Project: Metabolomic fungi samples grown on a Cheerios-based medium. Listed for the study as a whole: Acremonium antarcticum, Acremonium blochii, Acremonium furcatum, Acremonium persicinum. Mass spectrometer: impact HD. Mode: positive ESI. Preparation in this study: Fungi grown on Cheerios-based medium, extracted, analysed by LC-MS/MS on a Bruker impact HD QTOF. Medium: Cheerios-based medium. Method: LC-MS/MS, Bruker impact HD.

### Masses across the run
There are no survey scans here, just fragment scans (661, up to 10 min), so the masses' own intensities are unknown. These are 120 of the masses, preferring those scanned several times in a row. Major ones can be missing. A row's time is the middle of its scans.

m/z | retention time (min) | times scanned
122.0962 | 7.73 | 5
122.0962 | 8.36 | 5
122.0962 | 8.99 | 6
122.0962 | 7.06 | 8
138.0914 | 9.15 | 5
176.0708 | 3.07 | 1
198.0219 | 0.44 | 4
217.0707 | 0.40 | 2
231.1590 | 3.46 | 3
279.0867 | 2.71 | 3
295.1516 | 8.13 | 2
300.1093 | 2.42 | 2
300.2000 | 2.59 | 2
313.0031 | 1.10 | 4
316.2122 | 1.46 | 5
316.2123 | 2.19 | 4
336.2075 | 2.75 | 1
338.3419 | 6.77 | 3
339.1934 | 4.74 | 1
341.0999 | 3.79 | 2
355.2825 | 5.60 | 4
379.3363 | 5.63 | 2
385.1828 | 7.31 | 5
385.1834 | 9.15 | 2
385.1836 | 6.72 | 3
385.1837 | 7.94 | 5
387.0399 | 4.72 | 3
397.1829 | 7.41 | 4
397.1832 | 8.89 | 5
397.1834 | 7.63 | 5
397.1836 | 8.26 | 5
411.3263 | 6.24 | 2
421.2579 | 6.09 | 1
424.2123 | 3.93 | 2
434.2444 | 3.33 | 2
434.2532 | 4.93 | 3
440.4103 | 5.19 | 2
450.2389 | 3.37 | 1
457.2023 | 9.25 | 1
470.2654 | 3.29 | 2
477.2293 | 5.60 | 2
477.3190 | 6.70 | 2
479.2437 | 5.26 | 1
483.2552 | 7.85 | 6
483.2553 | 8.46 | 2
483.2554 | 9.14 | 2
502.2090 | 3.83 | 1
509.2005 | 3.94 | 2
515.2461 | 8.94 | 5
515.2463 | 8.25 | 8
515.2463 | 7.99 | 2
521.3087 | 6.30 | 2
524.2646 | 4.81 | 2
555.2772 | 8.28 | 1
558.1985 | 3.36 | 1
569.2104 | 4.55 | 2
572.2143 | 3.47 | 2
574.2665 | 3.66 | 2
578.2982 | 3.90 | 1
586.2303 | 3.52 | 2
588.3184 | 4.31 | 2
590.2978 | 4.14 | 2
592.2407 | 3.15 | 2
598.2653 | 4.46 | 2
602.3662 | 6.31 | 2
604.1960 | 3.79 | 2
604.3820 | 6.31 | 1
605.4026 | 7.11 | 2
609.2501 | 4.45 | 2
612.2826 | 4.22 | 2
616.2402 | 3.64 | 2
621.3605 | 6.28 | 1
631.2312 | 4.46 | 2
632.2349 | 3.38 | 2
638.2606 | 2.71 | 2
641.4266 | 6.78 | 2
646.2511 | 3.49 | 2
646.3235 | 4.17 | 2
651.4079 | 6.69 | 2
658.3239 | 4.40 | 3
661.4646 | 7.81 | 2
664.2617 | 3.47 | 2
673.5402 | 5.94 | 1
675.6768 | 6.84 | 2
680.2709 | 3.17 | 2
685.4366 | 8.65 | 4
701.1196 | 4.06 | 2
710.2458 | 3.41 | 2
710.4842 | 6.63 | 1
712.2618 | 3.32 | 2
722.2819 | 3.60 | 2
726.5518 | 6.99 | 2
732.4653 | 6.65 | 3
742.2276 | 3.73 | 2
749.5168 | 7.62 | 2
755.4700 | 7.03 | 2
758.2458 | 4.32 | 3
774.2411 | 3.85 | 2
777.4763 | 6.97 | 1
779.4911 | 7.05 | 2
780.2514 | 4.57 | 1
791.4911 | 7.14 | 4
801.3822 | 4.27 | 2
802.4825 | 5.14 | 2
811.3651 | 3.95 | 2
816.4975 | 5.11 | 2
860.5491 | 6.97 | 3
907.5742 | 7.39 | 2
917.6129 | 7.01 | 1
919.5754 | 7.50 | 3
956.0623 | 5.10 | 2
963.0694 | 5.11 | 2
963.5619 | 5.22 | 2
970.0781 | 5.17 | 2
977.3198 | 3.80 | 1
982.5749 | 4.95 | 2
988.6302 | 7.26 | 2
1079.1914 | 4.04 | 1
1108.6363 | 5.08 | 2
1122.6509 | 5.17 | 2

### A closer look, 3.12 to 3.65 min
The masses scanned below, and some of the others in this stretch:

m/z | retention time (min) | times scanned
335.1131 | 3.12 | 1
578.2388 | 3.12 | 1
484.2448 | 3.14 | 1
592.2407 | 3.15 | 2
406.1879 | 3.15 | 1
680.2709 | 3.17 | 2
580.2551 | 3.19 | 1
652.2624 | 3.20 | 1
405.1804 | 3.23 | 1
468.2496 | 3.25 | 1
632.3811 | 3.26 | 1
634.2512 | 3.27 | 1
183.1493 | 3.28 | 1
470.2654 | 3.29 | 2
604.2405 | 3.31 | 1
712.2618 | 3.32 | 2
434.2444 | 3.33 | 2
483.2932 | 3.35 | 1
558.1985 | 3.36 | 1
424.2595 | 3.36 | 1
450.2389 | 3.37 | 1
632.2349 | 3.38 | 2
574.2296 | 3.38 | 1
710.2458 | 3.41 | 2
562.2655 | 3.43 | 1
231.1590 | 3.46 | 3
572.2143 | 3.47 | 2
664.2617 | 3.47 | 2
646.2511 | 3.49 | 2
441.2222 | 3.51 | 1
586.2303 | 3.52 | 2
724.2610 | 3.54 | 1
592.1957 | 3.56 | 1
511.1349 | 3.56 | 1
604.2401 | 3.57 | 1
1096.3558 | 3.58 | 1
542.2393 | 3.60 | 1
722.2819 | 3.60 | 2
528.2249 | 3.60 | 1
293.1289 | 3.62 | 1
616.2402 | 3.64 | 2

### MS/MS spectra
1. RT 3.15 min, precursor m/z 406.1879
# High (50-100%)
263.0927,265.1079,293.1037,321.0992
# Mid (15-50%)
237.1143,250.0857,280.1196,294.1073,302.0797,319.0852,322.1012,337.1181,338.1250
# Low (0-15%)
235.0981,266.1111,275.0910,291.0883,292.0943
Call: Ranked ion formulas (unconfirmed): C20H29N3O4P+, score 0.11. Mass differences fit C5H8 to 338.1250.

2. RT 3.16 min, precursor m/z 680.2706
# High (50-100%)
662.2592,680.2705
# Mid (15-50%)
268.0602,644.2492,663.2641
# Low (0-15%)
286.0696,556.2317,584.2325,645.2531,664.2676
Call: Ranked ion formulas (unconfirmed): C34H41F3NO10+, score 0.89. Top candidate: [M+H]+ of C34H40F3NO10. Mass differences fit H2O to 662.2592, 2 H2O to 644.2492.

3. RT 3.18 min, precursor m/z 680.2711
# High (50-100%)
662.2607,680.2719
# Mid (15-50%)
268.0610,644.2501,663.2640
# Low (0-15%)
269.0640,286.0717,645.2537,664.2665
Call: Ranked ion formulas (unconfirmed): C36H42NO12+, score 0.74; C34H43NNaO12+, score 0.18. Top candidate: [M+H]+ of C36H41NO12. Mass differences fit H2O to 662.2607, 2 H2O to 644.2501.

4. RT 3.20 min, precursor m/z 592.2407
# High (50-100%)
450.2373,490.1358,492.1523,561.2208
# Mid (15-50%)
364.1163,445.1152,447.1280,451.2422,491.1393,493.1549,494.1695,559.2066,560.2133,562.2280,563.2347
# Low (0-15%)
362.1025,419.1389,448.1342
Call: Ranked ion formulas (unconfirmed): C29H38NO12+, score 0.29; C30H42NO7S2+, score 0.16. Mass differences fit CH2O to 562.2280, CH4O to 560.2133.

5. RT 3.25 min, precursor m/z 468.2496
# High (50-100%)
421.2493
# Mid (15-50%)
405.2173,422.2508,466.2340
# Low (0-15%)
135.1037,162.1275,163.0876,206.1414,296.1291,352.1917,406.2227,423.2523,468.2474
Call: The ion is C26H34N3O5+.

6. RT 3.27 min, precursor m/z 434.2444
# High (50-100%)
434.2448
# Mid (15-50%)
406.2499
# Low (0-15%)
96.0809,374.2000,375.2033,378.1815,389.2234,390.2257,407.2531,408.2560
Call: Likely formula C26H31N3O3 ([M+H]+, ion C26H32N3O3+).
Candidates for C26H31N3O3 [M+H]+, with the chance of each: CC1(C)CC(=O)c2c(ccc3c4c([nH]c23)C(C)(C)C2CC35CCCN3CC2(C4)NC5=O)O1: 19% | CC1(C)C=Cc2c(ccc3c2NC(=O)C32CC34CN5CCCC5(CC3C2(C)C)C(=O)N4)O1 (in silico): 4% | something else: 77%

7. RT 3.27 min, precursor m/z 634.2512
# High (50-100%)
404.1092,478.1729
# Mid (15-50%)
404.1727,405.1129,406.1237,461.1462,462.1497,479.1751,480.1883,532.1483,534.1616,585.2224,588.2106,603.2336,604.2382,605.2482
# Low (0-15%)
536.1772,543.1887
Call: Ranked ion formulas (unconfirmed): C31H40NO13+, score 0.20. Mass differences fit C2H6O to 588.2106, C3H9NO2 to 543.1887.

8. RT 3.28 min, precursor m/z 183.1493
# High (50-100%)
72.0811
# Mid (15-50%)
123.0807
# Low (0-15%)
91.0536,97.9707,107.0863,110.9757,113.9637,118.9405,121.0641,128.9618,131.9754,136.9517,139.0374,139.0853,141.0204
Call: The ion is C10H19N2O+. A better scan would help confirm this.

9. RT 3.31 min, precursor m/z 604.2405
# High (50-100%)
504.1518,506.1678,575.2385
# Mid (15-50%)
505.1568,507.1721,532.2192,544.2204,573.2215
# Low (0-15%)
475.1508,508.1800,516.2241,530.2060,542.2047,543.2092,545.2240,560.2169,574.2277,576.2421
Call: Ranked ion formulas (unconfirmed): C30H38NO12+, score 0.19. Mass differences fit C2H4O2 to 544.2204.

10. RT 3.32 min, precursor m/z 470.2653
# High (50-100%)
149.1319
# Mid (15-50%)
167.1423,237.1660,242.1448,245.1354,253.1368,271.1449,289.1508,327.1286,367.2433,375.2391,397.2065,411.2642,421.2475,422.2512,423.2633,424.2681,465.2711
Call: Not annotated.

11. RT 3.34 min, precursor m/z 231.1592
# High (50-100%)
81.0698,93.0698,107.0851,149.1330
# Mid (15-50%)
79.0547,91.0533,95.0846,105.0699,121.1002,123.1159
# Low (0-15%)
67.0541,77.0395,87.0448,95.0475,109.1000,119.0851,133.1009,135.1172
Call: Tentatively Dodecanedioic acid, O=C(O)CCCCCCCCCCC(=O)O or a related isomer (C12H22O4, [M+H]+). Likely class: Fatty Acyls.

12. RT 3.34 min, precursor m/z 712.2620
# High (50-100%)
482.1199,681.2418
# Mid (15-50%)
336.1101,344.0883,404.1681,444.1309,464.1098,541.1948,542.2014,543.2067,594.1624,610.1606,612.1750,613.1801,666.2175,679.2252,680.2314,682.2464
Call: Ranked ion formulas (unconfirmed): C36H42NO14+, score 0.10. Mass differences fit C2H6O to 666.2175.

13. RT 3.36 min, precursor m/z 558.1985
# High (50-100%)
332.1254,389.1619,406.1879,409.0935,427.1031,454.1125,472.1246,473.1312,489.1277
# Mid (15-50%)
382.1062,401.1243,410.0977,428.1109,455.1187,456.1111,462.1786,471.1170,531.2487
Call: Ranked ion formulas (unconfirmed): C28H32NO11+, score 0.14.

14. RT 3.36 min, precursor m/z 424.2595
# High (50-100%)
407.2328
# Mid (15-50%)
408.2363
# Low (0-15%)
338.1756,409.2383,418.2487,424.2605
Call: Tentative composition C25H34N3O3+.

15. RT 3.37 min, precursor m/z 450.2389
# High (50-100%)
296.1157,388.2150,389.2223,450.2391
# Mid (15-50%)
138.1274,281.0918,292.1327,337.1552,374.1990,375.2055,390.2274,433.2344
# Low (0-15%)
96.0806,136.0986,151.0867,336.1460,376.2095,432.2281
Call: Tentative composition C26H32N3O4+.

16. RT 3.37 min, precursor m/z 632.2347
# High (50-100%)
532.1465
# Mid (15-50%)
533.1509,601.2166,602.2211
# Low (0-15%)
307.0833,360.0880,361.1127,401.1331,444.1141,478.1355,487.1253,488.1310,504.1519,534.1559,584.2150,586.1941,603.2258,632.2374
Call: Ranked ion formulas (unconfirmed): C31H38NO13+, score 0.23.

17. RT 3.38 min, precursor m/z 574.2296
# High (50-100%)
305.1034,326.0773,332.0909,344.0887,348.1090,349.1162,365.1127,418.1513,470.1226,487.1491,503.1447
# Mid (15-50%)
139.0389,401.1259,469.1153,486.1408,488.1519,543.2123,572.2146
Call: Ranked ion formulas (unconfirmed): C29H36NO11+, score 0.22.

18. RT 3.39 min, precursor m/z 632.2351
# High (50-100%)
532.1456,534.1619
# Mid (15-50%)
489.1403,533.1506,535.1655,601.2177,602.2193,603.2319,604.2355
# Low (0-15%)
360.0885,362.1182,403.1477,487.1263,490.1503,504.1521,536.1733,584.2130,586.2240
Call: Ranked ion formulas (unconfirmed): C31H38NO13+, score 0.19.

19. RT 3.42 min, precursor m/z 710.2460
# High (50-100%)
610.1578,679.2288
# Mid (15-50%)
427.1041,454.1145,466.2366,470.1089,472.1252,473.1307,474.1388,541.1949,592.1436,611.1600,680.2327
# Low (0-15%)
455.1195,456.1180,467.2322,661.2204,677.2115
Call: Ranked ion formulas (unconfirmed): C36H40NO14+, score 0.14.

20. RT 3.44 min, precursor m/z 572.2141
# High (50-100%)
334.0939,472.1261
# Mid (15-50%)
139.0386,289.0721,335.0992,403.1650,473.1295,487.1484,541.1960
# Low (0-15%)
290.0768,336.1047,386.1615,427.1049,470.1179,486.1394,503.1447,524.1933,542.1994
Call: Ranked ion formulas (unconfirmed): C29H34NO11+, score 0.19.

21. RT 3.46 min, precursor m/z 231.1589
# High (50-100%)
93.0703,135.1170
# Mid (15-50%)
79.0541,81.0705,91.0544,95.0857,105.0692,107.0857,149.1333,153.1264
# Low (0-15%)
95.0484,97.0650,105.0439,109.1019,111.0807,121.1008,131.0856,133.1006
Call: Likely formula C12H22O4 ([M+H]+, ion C12H23O4+).

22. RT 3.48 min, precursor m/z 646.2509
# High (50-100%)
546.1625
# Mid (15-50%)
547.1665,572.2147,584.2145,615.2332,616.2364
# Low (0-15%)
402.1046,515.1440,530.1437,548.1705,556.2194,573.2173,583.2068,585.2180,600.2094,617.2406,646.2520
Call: Ranked ion formulas (unconfirmed): C32H40NO13+, score 0.15.

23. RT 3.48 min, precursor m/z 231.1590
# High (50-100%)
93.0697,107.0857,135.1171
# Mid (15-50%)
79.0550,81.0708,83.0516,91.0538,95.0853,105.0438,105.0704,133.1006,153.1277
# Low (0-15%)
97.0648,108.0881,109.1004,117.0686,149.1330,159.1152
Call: Likely formula C12H22O4 ([M+H]+, ion C12H23O4+).

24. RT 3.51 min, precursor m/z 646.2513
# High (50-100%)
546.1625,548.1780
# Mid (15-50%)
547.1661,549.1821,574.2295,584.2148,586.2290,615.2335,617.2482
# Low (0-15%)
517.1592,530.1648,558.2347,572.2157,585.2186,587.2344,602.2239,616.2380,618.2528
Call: Ranked ion formulas (unconfirmed): C32H40NO13+, score 0.14. Mass differences fit CH2O to 616.2380, C2H4O2 to 586.2290.

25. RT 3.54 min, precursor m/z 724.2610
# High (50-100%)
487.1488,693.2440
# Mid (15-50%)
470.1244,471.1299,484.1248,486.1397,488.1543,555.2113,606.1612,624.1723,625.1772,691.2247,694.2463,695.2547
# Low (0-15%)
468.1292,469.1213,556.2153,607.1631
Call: Ranked ion formulas (unconfirmed): C37H42NO14+, score 0.10.

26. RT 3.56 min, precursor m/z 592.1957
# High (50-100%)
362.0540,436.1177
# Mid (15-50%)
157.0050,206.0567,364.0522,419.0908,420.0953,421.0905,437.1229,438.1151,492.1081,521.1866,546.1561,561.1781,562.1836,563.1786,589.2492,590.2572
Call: Mass differences fit CH2O to 562.1836, C2H6O to 546.1561.

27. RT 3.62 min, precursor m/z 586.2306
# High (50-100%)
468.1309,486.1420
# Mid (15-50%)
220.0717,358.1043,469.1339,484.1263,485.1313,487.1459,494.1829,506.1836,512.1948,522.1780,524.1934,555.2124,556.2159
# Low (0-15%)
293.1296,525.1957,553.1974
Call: Ranked ion formulas (unconfirmed): C30H36NO11+, score 0.24.

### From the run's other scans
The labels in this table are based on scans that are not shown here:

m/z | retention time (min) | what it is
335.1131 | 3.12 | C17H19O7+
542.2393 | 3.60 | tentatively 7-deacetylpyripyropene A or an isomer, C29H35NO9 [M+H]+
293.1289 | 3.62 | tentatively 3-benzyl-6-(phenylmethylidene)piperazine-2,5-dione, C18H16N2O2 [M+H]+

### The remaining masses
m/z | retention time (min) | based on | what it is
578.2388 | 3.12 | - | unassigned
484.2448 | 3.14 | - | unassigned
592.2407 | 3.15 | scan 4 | unassigned
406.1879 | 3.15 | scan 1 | unassigned
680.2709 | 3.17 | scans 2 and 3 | unassigned
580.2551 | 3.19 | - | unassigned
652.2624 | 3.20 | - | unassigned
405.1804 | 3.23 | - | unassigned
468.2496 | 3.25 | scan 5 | probably C26H34N3O5+
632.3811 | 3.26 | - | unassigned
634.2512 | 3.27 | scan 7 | unassigned
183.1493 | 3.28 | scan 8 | probably C10H19N2O+
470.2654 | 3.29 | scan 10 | unassigned
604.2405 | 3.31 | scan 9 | unassigned
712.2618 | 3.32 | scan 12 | unassigned
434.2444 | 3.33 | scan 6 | probably C26H31N3O3 [M+H]+
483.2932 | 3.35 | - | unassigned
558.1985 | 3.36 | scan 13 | unassigned
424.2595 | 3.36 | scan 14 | tentatively C25H34N3O3+
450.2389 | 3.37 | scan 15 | tentatively C26H32N3O4+
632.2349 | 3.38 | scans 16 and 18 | unassigned
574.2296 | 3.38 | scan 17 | unassigned
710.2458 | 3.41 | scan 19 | unassigned
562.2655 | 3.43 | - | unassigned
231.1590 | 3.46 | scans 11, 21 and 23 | tentatively Dodecanedioic acid or an isomer, C12H22O4 [M+H]+
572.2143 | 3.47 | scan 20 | unassigned
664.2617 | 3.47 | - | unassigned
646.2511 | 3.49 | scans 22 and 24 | unassigned
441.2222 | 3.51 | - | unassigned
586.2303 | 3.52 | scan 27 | unassigned
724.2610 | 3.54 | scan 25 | unassigned
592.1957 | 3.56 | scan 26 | unassigned
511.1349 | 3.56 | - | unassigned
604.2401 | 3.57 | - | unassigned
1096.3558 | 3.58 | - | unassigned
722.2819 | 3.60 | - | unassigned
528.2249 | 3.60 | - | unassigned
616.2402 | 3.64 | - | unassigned